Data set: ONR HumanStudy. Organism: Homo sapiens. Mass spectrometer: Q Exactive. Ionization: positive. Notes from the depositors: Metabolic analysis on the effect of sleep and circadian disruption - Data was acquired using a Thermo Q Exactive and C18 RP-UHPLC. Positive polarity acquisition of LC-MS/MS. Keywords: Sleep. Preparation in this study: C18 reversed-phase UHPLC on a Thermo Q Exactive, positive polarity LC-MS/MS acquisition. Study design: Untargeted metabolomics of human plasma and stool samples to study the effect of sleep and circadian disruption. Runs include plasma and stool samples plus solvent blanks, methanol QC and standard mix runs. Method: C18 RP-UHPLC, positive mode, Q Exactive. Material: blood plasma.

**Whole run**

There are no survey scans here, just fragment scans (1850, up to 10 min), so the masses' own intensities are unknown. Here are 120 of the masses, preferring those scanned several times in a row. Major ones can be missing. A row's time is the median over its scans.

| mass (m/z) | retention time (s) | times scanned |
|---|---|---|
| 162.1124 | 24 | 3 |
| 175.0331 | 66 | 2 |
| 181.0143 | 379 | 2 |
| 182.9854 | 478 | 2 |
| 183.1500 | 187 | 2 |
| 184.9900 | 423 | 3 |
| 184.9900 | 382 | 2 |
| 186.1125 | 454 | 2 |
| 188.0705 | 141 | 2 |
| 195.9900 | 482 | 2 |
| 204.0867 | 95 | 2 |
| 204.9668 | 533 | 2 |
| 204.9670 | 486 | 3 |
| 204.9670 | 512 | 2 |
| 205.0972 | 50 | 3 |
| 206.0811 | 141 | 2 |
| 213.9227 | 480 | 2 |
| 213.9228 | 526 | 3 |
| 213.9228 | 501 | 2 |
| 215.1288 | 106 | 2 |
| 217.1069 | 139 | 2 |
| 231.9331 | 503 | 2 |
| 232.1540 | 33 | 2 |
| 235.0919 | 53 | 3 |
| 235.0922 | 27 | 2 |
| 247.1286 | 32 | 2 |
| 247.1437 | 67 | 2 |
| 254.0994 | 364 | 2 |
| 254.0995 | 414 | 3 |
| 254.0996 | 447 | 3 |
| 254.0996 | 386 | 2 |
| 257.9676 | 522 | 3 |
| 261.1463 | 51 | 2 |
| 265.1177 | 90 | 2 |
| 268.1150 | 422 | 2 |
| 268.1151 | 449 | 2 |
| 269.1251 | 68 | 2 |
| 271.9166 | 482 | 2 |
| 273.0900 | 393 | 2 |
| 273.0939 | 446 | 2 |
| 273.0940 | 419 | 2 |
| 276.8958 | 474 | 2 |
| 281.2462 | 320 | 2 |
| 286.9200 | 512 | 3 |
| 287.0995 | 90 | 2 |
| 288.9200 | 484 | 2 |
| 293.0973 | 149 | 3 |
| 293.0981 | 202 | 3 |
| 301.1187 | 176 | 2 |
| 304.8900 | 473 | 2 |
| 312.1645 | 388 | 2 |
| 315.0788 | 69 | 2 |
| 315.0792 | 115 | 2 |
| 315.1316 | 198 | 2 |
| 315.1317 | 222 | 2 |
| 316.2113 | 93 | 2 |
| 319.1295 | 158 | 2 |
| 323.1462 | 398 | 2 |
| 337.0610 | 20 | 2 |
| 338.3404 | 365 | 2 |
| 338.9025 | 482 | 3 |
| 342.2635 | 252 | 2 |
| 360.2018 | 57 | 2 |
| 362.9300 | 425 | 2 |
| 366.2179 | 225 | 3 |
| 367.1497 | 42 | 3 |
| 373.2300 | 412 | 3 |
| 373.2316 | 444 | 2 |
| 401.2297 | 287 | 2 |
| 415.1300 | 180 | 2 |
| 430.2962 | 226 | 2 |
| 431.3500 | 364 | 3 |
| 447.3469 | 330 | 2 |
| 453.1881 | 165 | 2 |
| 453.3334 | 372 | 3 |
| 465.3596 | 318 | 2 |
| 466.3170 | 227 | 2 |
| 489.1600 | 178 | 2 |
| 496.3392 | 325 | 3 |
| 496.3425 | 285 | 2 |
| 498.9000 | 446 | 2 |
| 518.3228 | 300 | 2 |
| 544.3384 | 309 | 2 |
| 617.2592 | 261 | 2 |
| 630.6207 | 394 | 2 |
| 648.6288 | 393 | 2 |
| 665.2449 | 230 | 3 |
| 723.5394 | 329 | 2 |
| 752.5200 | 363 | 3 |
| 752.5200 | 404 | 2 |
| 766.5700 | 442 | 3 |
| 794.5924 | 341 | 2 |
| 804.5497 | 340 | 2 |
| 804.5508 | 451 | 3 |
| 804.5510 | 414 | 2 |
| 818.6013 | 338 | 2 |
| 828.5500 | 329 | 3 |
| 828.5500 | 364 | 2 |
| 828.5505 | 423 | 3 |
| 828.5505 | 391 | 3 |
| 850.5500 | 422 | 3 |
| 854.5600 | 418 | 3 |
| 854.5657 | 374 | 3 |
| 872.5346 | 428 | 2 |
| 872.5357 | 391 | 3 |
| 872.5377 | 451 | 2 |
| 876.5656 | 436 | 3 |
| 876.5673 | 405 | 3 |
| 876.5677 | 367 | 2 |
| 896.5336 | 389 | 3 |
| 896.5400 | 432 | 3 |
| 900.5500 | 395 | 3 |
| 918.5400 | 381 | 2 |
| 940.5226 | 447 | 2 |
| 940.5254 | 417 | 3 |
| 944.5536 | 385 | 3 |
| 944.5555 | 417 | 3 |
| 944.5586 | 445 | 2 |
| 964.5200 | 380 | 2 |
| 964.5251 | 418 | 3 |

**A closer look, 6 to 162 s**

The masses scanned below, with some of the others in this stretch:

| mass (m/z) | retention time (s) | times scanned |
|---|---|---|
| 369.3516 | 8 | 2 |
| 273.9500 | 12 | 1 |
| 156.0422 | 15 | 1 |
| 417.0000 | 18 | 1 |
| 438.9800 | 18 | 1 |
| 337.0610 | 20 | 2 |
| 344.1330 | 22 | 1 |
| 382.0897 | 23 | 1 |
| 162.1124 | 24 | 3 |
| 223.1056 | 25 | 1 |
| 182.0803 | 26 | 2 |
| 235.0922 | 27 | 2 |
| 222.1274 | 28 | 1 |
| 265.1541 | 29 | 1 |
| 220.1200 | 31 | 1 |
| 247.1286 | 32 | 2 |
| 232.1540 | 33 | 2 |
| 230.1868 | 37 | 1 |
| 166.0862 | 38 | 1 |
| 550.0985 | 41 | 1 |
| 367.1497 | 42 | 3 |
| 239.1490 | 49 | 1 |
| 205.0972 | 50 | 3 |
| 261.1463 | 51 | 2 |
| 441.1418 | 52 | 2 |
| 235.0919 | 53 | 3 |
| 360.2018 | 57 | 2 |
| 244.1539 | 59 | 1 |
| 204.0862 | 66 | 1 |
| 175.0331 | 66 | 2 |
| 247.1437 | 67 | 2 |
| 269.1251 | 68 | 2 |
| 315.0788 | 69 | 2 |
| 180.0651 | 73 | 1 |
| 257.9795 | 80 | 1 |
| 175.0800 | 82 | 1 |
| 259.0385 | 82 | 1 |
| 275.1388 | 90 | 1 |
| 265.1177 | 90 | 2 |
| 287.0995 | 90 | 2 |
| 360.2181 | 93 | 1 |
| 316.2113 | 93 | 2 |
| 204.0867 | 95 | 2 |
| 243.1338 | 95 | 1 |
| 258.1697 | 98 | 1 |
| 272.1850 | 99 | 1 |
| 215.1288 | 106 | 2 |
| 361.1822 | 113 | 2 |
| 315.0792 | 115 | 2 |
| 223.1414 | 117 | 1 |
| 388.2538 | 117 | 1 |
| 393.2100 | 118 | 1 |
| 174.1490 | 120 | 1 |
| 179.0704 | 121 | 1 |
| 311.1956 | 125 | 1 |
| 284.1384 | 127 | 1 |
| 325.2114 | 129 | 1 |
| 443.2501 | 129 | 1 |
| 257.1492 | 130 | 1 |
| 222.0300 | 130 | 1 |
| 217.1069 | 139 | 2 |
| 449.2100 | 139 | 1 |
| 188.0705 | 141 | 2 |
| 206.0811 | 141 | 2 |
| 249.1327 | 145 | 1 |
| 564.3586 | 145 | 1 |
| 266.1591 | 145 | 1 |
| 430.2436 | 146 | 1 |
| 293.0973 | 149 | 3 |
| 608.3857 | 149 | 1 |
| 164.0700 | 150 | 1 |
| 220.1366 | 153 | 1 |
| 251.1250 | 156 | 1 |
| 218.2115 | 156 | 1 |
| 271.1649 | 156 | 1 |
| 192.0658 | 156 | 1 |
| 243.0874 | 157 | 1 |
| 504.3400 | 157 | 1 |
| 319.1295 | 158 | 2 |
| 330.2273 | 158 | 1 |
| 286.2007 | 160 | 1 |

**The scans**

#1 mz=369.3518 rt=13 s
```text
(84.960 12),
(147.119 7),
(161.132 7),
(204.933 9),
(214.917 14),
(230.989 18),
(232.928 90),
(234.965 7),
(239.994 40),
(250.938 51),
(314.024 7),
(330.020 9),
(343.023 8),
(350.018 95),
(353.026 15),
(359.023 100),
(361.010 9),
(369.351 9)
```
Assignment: The ion is C27H45+. This scan alone may not settle the call. Some main peaks are unassigned, so the spectrum may be mixed.

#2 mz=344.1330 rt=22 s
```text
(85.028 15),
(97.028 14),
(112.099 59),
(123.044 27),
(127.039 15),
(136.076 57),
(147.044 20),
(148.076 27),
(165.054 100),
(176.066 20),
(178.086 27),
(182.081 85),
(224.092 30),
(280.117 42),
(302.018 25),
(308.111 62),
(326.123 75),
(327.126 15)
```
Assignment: The ion is C15H22NO8+. (p = 1.00). Class: Carboxylic acids and derivatives.
Annotated peaks:
- 85.028 C4H5O2+
- 97.028 C5H5O2+
- 123.044 C7H7O2+
- 127.039 C6H7O3+
- 136.076 C8H10NO+
- 147.044 C9H7O2+
- 148.076 C9H10NO+
- 165.054 C9H9O3+
- 178.086 C10H12NO2+
- 182.081 C9H12NO3+
- 224.092 C11H14NO4+
- 280.117 C14H18NO5+
- 308.111 C15H18NO6+
- 326.123 C15H20NO7+

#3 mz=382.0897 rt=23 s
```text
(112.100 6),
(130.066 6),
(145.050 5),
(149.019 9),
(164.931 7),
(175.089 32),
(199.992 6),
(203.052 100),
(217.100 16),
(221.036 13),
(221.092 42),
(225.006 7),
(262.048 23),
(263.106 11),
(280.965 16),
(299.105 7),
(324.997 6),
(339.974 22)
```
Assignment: The ion is C15H21KNO8+. Another ion of the same compound would help confirm this.

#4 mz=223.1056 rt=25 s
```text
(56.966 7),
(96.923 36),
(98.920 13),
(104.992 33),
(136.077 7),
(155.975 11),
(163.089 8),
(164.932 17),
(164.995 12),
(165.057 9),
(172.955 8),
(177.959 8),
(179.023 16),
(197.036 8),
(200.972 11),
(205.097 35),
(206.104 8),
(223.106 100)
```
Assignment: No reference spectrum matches. No formula scored well.

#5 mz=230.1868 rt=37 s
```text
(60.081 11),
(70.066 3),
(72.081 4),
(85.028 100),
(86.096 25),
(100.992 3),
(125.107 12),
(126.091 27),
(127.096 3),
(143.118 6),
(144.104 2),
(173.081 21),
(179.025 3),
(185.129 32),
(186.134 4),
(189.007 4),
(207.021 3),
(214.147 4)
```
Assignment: Tentative composition C11H24N3O2+. (p = 0.53).
Annotated peaks:
- 60.081 C3H10N+
- 85.028 C4H5O2+
- 86.096 C5H12N+
- 125.107 C7H13N2+
- 126.091 C7H12NO+
- 143.118 C7H15N2O+
- 185.129 C9H17N2O2+

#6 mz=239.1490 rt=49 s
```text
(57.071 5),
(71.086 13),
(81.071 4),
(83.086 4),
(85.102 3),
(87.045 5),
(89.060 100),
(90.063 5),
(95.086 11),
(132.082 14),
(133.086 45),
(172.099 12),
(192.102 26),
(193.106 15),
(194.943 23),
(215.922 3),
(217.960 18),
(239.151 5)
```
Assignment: Ion C10H23O6+, likely [M+H]+ of C10H22O6; structure open. (p = 0.90).
Annotated peaks:
- 57.071 C4H9+
- 71.086 C5H11+
- 81.071 C6H9+
- 87.045 C4H7O2+
- 89.060 C4H9O2+
- 95.086 C7H11+
- 133.086 C6H13O3+
- 193.106 C8H17O5+
- 239.151 C10H23O6+ (precursor)
Chance of each structure for C10H22O6 [M+H]+:
- pentaethylene glycol, OCCOCCOCCOCCOCCO (47%)
- other (53%)

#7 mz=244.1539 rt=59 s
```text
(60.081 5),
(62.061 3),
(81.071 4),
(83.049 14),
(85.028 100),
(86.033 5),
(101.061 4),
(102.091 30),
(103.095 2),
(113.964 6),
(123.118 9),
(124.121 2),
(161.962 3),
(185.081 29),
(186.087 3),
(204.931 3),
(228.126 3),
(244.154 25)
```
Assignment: CAR 5:1, C12H21NO4, [M+H]+; acylcarnitine by its class-specific fragments.
Annotated peaks:
- 60.081 C3H10N+
- 81.071 C6H9+
- 83.049 C5H7O+
- 85.028 C4H5O2+
- 102.091 C5H12NO+
- 185.081 C9H13O4+
- 244.154 C12H22NO4+ (precursor)

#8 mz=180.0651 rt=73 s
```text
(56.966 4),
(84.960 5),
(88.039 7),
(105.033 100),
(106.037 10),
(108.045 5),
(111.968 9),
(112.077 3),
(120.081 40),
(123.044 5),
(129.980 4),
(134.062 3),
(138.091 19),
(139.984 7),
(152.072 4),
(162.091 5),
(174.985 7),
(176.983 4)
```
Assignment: Ion C9H10NO3+, likely [M+H]+ of C9H9NO3; structure open. (p = 0.98).
Annotated peaks:
- 88.039 C3H6NO2+
- 105.033 C7H5O+
- 108.045 C6H6NO+
- 123.044 C7H7O2+
Chance of each structure for C9H9NO3 [M+H]+:
- Hippuric acid, O=C(O)CNC(=O)c1ccccc1 (38%)
- O=C(O)CNC=C1C=CC=CC1=O (6%)
- other (56%)

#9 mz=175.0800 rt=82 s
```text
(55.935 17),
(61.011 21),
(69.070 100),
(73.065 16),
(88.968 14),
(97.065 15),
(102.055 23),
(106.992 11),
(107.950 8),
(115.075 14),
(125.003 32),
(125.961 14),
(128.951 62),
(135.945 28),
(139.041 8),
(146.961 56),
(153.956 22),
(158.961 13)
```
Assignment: Tentative composition C8H15O2S+. The call may need more than this one scan. Some main peaks are unassigned, so the spectrum may be mixed.

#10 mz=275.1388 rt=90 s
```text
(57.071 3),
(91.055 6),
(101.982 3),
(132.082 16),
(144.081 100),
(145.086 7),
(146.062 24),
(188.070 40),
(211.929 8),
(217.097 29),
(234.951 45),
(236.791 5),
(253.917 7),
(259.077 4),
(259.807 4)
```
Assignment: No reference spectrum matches. No formula scored well. Low-mass fragments fit 144.081 C10H10N+, 91.055 C7H7+.

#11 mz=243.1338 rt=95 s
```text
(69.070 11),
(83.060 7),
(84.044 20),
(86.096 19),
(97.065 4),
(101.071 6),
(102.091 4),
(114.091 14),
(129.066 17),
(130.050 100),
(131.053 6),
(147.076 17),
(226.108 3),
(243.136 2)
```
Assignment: Ion C11H19N2O4+, likely [M+H]+ of C11H18N2O4; structure open. (p = 0.74). Class: Carboxylic acids and derivatives.
Annotated peaks:
- 69.070 C5H9+
- 83.060 C4H7N2+
- 84.044 C4H6NO+
- 86.096 C5H12N+
- 101.071 C4H9N2O+
- 102.091 C5H12NO+
- 114.091 C6H12NO+
- 129.066 C5H9N2O2+
- 130.050 C5H8NO3+
- 147.076 C5H11N2O3+
- 243.136 C11H19N2O4+ (precursor)

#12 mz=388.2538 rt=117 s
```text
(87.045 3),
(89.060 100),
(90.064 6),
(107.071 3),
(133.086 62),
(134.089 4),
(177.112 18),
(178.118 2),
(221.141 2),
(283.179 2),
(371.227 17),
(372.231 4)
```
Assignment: [M+NH4]+ of C16H34O9, probably Octaethylene glycol, OCCOCCOCCOCCOCCOCCOCCOCCO. (p = 0.90). Class: Organooxygen compounds.
Annotated peaks:
- 89.060 C4H9O2+ from *CCOCCO
- 133.086 C6H13O3+ from *CCOCCOCCO
- 177.112 C8H17O4+ from *CCOCCOCCOCCO
- 371.227 C16H35O9+
Chance of each structure for C16H34O9 [M+NH4]+:
- Octaethylene glycol, OCCOCCOCCOCCOCCOCCOCCOCCO (90%)
- other (10%)

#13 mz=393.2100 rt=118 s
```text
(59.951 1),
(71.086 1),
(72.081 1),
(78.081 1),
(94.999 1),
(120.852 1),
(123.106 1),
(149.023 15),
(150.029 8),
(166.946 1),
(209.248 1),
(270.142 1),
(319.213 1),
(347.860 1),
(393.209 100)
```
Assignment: Elutes with scan 12, and the two masses fit one molecule, C16H34O9, as [M+NH4]+ there and [M+Na]+ here. [M+Na]+ of C16H34O9, probably Octaethylene glycol, OCCOCCOCCOCCOCCOCCOCCOCCO. Another ion of the same compound would help confirm this. (p = 0.72).
Annotated peaks:
- 71.086 C5H11+
- 149.023 C8H5O3+
- 319.213 C16H31O6+
- 393.209 C16H34NaO9+ (precursor)

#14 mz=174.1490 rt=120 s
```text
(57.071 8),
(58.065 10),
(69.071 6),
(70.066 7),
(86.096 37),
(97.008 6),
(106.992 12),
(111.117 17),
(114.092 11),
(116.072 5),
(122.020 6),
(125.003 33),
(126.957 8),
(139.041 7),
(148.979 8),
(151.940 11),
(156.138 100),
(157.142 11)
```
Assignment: The ion is C9H20NO2+. (p = 0.98).
Annotated peaks:
- 57.071 C4H9+
- 58.065 C3H8N+
- 69.071 C5H9+
- 70.066 C4H8N+
- 86.096 C5H12N+
- 111.117 C8H15+
- 114.092 C6H12NO+
- 156.138 C9H18NO+

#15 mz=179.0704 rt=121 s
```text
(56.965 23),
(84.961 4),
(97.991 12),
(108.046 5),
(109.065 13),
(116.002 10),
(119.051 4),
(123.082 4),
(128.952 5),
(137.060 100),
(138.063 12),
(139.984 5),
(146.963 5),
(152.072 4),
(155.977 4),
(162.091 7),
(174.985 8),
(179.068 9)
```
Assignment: Ion C10H11O3+, likely [M+H]+ of C10H10O3; structure open. (p = 0.94).
Annotated peaks:
- 109.065 C7H9O+
- 137.060 C8H9O2+

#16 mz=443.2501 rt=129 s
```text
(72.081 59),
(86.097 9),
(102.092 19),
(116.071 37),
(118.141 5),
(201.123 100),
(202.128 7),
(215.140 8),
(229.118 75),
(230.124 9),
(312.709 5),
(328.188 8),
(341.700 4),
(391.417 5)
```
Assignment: Ion C20H35N4O7+, likely [M+H]+ of C20H34N4O7; structure open. (p = 0.99).
Annotated peaks:
- 72.081 C4H10N+
- 86.097 C5H12N+
- 102.092 C5H12NO+
- 116.071 C5H10NO2+
- 201.123 C9H17N2O3+
- 215.140 C10H19N2O3+
- 229.118 C10H17N2O4+
- 328.188 C15H26N3O5+
Chance of each structure for C20H34N4O7 [M+H]+:
- CC(C)CC(NC(=O)C(N)CC(=O)O)C(=O)NC(C(=O)N1CCCC1C(=O)O)C(C)C (in silico) (6%)
- CCC(C)C(NC(=O)C(N)CC(=O)O)C(=O)NC(C(=O)N1CCCC1C(=O)O)C(C)C (in silico) (4%)
- other (90%)

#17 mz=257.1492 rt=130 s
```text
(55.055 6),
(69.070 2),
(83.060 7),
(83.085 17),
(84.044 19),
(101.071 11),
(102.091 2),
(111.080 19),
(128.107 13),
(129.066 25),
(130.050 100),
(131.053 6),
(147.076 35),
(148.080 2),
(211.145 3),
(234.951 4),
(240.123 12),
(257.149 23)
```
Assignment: Ion C12H21N2O4+, likely [M+H]+ of C12H20N2O4; structure open. (p = 0.74). Class: Carboxylic acids and derivatives.
Annotated peaks:
- 55.055 C4H7+
- 83.060 C4H7N2+
- 83.085 C6H11+
- 84.044 C4H6NO+
- 101.071 C4H9N2O+
- 111.080 C7H11O+
- 128.107 C7H14NO+
- 129.066 C5H9N2O2+
- 130.050 C5H8NO3+
- 147.076 C5H11N2O3+
- 240.123 C12H18NO4+
- 257.149 C12H21N2O4+ (precursor)
Chance of each structure for C12H20N2O4 [M+H]+:
- N(2)-[(2E)-3-methylhex-2-enoyl]-glutamine, CCCC(C)=CC(=O)NC(CCC(N)=O)C(=O)O (17%)
- 5-amino-2-(hept-2-enoylamino)-5-oxopentanoic acid, CCCCC=CC(=O)NC(CCC(N)=O)C(=O)O (in silico) (6%)
- other (77%)

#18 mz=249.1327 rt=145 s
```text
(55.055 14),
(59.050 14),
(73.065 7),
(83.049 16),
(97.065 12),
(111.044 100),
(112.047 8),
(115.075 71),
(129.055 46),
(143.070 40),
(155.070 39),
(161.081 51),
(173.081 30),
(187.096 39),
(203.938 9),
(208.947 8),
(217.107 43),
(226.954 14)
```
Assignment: Ion C11H21O6+, likely [M+H]+ of C11H20O6; structure open. (p = 0.95).
Annotated peaks:
- 55.055 C4H7+
- 59.050 C3H7O+
- 73.065 C4H9O+
- 83.049 C5H7O+
- 97.065 C6H9O+
- 111.044 C6H7O2+
- 115.075 C6H11O2+
- 129.055 C6H9O3+
- 143.070 C7H11O3+
- 155.070 C8H11O3+
- 161.081 C7H13O4+
- 173.081 C8H13O4+
- 187.096 C9H15O4+
- 217.107 C10H17O5+
Chance of each structure for C11H20O6 [M+H]+:
- 6-O-[2-(2-hydroxyethoxy)ethyl] 1-O-methyl hexanedioate, COC(=O)CCCCC(=O)OCCOCCO (in silico) (7%)
- O=C(O)CCCCCC(=O)OCCOCCO (in silico) (4%)
- COCCOC(=O)CCCCC(=O)OCCO (in silico) (3%)
- other (86%)

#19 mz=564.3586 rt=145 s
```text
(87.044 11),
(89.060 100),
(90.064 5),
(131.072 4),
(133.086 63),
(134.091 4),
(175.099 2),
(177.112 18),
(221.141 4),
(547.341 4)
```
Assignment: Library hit: dodecaethylene glycol; C24H50O13; [M+NH4]+; OCCOCCOCCOCCOCCOCCOCCOCCOCCOCCOCCOCCO. No standard was run, so an isomer is possible. Class: Organic oxygen compounds > Organooxygen compounds.
Annotated peaks:
- 87.044 C4H7O2+
- 89.060 C4H9O2+ from *CCOCCO
- 133.086 C6H13O3+ from *CCOCCOCCO
- 177.112 C8H17O4+ from *CCOCCOCCOCCO

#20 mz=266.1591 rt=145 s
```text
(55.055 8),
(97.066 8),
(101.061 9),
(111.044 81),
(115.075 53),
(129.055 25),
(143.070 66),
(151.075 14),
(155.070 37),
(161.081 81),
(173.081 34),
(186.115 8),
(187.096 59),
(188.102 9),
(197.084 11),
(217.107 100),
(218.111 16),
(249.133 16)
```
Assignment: Appears at about the same time as scan 18, and the two masses fit one molecule, C11H20O6, as [M+H]+ there and [M+NH4]+ here. The ion is then C11H24NO6+.
Annotated peaks:
- 55.055 C4H7+
- 97.066 C6H9O+
- 101.061 C5H9O2+
- 111.044 C6H7O2+
- 115.075 C6H11O2+
- 129.055 C6H9O3+
- 143.070 C7H11O3+
- 151.075 C9H11O2+
- 155.070 C8H11O3+
- 161.081 C7H13O4+
- 173.081 C8H13O4+
- 187.096 C9H15O4+
- 217.107 C10H17O5+
- 249.133 C11H21O6+
Chance of each structure for C11H20O6 [M+NH4]+:
- 6-O-[2-(2-hydroxyethoxy)ethyl] 1-O-methyl hexanedioate, COC(=O)CCCCC(=O)OCCOCCO (in silico) (15%)
- O=C(O)CCCCCC(=O)OCCOCCO (in silico) (3%)
- other (82%)

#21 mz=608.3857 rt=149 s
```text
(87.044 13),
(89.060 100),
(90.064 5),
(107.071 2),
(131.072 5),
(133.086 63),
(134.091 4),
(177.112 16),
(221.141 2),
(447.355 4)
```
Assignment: C26H54O14, [M+NH4]+: HO-PEG13-OH or an isomer (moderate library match). OCCOCCOCCOCCOCCOCCOCCOCCOCCOCCOCCOCCOCCO.
Annotated peaks:
- 87.044 C4H7O2+
- 89.060 C4H9O2+
- 133.086 C6H13O3+
- 177.112 C8H17O4+

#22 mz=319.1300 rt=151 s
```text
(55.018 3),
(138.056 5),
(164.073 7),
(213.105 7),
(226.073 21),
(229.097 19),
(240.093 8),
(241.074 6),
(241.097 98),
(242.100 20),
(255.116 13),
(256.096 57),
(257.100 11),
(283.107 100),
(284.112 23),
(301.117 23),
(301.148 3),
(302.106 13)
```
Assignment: Ion C16H19N2O5+, likely [M+H]+ of C16H18N2O5; structure open. (p = 0.99).
Annotated peaks:
- 226.073 C13H10N2O2+•
- 229.097 C13H13N2O2+
- 241.097 C14H13N2O2+
- 256.096 C15H14NO3+
- 283.107 C16H15N2O3+
- 301.117 C16H17N2O4+
Chance of each structure for C16H18N2O5 [M+H]+:
- C=CC1=C(C)C(=O)NC1(O)C=C1NC(=O)C(CCC(=O)O)=C1C (19%)
- C=CC1=C(C)C(=O)NC1=CC1(O)NC(=O)C(CCC(=O)O)=C1C (8%)
- C=CC1=C(C)C(O)(C=C2NC(=O)C(CCC(=O)O)=C2C)NC1=O (6%)
- other (67%)

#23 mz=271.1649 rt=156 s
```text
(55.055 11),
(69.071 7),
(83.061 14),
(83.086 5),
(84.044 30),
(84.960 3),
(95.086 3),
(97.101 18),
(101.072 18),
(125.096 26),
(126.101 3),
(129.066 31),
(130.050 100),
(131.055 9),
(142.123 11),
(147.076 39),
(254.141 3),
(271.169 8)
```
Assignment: Ion C13H23N2O4+, likely [M+H]+ of C13H22N2O4; structure open. (p = 0.91). Class: Carboxylic acids and derivatives.
Annotated peaks:
- 55.055 C4H7+
- 69.071 C5H9+
- 83.061 C4H7N2+
- 83.086 C6H11+
- 84.044 C4H6NO+
- 97.101 C7H13+
- 101.072 C4H9N2O+
- 125.096 C8H13O+
- 129.066 C5H9N2O2+
- 130.050 C5H8NO3+
- 142.123 C8H16NO+
- 147.076 C5H11N2O3+

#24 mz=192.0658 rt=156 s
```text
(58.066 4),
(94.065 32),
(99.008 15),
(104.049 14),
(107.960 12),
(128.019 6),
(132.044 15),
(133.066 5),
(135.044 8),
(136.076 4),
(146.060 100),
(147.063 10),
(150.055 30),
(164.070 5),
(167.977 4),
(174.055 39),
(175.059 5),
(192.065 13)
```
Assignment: Ion C10H10NO3+, likely [M+H]+ of C10H9NO3; structure open. (p = 0.86).
Annotated peaks:
- 94.065 C6H8N+
- 99.008 C4H3O3+
- 104.049 C7H6N+
- 132.044 C8H6NO+
- 135.044 C8H7O2+
- 136.076 C8H10NO+
- 146.060 C9H8NO+
- 150.055 C8H8NO2+
- 164.070 C9H10NO2+
- 174.055 C10H8NO2+
- 192.065 C10H10NO3+ (precursor)

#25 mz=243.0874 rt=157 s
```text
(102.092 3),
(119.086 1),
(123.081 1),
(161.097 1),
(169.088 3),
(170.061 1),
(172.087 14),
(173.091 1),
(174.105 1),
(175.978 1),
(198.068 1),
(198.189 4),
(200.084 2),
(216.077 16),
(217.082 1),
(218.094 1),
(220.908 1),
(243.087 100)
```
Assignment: Best structure, with high confidence: lumichrome, Cc1cc2nc3[nH]c(=O)[nH]c(=O)c3nc2cc1C (C12H10N4O2, [M+H]+). (p = 0.90). Class: Pteridines and derivatives.
Annotated peaks:
- 119.086 C9H11+
- 170.061 C11H8NO+
- 172.087 C10H10N3+
- 216.077 C11H10N3O2+
- 243.087 C12H11N4O2+ (precursor)
Chance of each structure for C12H10N4O2 [M+H]+:
- lumichrome, Cc1cc2nc3[nH]c(=O)[nH]c(=O)c3nc2cc1C (90%)
- other (10%)

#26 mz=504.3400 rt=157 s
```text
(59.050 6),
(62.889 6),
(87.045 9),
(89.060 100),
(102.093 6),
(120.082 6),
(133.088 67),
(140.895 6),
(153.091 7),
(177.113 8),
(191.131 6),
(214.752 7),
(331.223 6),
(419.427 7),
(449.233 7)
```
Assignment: The ion is C22H50NO11+. (p = 0.97). Class: Organooxygen compounds.
Annotated peaks:
- 59.050 C3H7O+
- 87.045 C4H7O2+
- 89.060 C4H9O2+
- 153.091 C9H13O2+
- 177.113 C8H17O4+

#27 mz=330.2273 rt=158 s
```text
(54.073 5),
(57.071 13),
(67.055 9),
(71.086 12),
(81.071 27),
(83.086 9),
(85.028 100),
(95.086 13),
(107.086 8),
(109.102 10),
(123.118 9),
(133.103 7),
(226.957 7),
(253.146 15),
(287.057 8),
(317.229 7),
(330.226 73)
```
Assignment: The ion is C17H32NO5+. (p = 0.99). Class: Fatty Acyls.
Annotated peaks:
- 57.071 C4H9+
- 67.055 C5H7+
- 71.086 C5H11+
- 81.071 C6H9+
- 83.086 C6H11+
- 85.028 C4H5O2+
- 95.086 C7H11+
- 107.086 C8H11+
- 109.102 C8H13+
- 123.118 C9H15+
- 330.226 C17H32NO5+ (precursor)

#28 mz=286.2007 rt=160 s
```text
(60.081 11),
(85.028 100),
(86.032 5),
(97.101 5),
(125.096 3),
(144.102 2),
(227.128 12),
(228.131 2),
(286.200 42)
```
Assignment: The ion is C15H28NO4+. (p = 1.00). Class: Fatty Acyls.
Annotated peaks:
- 60.081 C3H10N+
- 85.028 C4H5O2+
- 97.101 C7H13+
- 227.128 C12H19O4+
- 286.200 C15H28NO4+ (precursor)

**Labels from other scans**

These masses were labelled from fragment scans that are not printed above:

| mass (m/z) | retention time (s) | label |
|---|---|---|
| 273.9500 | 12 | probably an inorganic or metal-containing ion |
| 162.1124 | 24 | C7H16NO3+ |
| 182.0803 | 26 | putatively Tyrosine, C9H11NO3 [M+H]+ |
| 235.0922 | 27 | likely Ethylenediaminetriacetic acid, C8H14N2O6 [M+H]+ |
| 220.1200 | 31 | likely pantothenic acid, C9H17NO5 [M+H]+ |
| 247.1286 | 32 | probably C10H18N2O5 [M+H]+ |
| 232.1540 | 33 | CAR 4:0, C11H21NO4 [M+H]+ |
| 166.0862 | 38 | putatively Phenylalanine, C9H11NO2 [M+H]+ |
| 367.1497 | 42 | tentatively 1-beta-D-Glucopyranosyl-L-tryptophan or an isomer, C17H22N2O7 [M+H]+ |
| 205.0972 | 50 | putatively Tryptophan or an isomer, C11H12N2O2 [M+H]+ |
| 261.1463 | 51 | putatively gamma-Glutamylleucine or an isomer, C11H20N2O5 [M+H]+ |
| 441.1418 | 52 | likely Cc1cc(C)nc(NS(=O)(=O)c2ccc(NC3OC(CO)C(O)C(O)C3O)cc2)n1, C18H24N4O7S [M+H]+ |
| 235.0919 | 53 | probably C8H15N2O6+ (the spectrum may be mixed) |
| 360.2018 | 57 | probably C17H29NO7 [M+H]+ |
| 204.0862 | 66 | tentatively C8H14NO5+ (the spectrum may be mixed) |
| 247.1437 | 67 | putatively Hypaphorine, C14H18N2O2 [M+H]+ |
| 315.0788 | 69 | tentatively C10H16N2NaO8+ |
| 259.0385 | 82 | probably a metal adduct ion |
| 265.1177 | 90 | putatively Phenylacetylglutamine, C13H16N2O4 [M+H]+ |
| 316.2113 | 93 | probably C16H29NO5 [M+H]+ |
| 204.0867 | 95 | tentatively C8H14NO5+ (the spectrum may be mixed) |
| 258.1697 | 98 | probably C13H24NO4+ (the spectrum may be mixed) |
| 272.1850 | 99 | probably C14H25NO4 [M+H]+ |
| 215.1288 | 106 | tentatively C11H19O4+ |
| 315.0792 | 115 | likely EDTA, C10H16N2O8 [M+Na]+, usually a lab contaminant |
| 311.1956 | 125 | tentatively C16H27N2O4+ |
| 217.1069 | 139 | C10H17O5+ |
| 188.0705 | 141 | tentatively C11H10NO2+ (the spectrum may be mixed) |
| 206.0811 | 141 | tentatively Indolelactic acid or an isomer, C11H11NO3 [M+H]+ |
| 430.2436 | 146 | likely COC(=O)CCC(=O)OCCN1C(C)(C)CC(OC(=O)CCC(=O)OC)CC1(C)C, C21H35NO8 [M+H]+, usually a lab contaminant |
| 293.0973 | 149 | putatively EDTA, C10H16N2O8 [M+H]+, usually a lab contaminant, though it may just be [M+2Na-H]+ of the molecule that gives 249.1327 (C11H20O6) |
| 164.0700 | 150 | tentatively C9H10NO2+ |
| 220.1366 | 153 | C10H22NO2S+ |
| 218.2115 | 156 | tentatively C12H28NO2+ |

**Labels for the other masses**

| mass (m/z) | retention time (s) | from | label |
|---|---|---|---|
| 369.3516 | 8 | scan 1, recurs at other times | probably C27H45+ (the spectrum may be mixed) (perhaps background, or a peak's tail) |
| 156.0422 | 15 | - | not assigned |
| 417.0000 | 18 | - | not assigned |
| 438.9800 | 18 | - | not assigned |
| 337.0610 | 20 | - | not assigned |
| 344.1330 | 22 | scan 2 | C15H22NO8+ |
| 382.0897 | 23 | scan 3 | probably C15H21KNO8+ |
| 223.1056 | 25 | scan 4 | not assigned |
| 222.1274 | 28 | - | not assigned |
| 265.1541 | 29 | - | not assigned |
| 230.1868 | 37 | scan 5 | tentatively C11H24N3O2+ |
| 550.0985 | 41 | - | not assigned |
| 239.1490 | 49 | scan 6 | probably C10H22O6 [M+H]+ |
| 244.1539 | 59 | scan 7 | CAR 5:1, C12H21NO4 [M+H]+ |
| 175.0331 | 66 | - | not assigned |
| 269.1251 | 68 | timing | probably [M+Na]+ of the molecule that gives 247.1437 (putatively Hypaphorine) |
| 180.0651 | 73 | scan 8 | probably C9H9NO3 [M+H]+ |
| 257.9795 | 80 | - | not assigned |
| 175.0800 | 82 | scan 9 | tentatively C8H15O2S+ (the spectrum may be mixed) |
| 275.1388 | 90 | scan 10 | not assigned |
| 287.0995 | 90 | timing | probably [M+Na]+ of the molecule that gives 265.1177 (putatively Phenylacetylglutamine) |
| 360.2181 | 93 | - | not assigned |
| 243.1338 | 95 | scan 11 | probably C11H18N2O4 [M+H]+ |
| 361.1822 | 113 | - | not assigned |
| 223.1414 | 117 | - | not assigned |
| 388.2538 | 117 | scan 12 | likely Octaethylene glycol, C16H34O9 [M+NH4]+, usually a lab contaminant |
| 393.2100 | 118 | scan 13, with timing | probably [M+Na]+ of the molecule that gives 388.2538 (likely Octaethylene glycol), usually a lab contaminant |
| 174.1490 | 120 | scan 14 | C9H20NO2+ |
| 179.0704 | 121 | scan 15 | probably C10H10O3 [M+H]+ |
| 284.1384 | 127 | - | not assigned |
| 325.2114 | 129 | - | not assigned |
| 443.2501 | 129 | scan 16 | probably C20H34N4O7 [M+H]+ |
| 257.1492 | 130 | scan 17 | probably C12H20N2O4 [M+H]+ |
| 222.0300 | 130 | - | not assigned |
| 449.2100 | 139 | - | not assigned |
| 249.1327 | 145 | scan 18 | probably C11H20O6 [M+H]+ |
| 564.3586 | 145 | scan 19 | putatively dodecaethylene glycol, C24H50O13 [M+NH4]+, usually a lab contaminant |
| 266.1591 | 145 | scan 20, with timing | probably [M+NH4]+ of the molecule that gives 249.1327 (C11H20O6) |
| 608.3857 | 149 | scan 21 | tentatively HO-PEG13-OH or an isomer, C26H54O14 [M+NH4]+, usually a lab contaminant |
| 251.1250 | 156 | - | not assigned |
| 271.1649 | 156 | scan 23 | probably C13H22N2O4 [M+H]+ |
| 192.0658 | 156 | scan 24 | probably C10H9NO3 [M+H]+ |
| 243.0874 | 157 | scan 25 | lumichrome, C12H10N4O2 [M+H]+ |
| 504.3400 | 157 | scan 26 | C22H50NO11+ |
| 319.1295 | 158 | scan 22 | probably C16H18N2O5 [M+H]+ |
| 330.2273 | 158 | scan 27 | C17H32NO5+ |
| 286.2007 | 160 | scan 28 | C15H28NO4+ |

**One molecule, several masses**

- At 67 s, 2 masses probably come from one molecule, putatively Hypaphorine (C14H18N2O2): 247.1437 [M+H]+ and 269.1251 [M+Na]+.
- At 90 s, 2 masses probably come from one molecule, putatively Phenylacetylglutamine (C13H16N2O4): 265.1177 [M+H]+ and 287.0995 [M+Na]+.
- At 117 s, 2 masses probably come from one molecule, likely Octaethylene glycol (C16H34O9), usually a lab contaminant: 388.2538 [M+NH4]+ and 393.2100 [M+Na]+.
- At 145 s, 2 masses probably come from one molecule, C11H20O6: 249.1327 [M+H]+ and 266.1591 [M+NH4]+.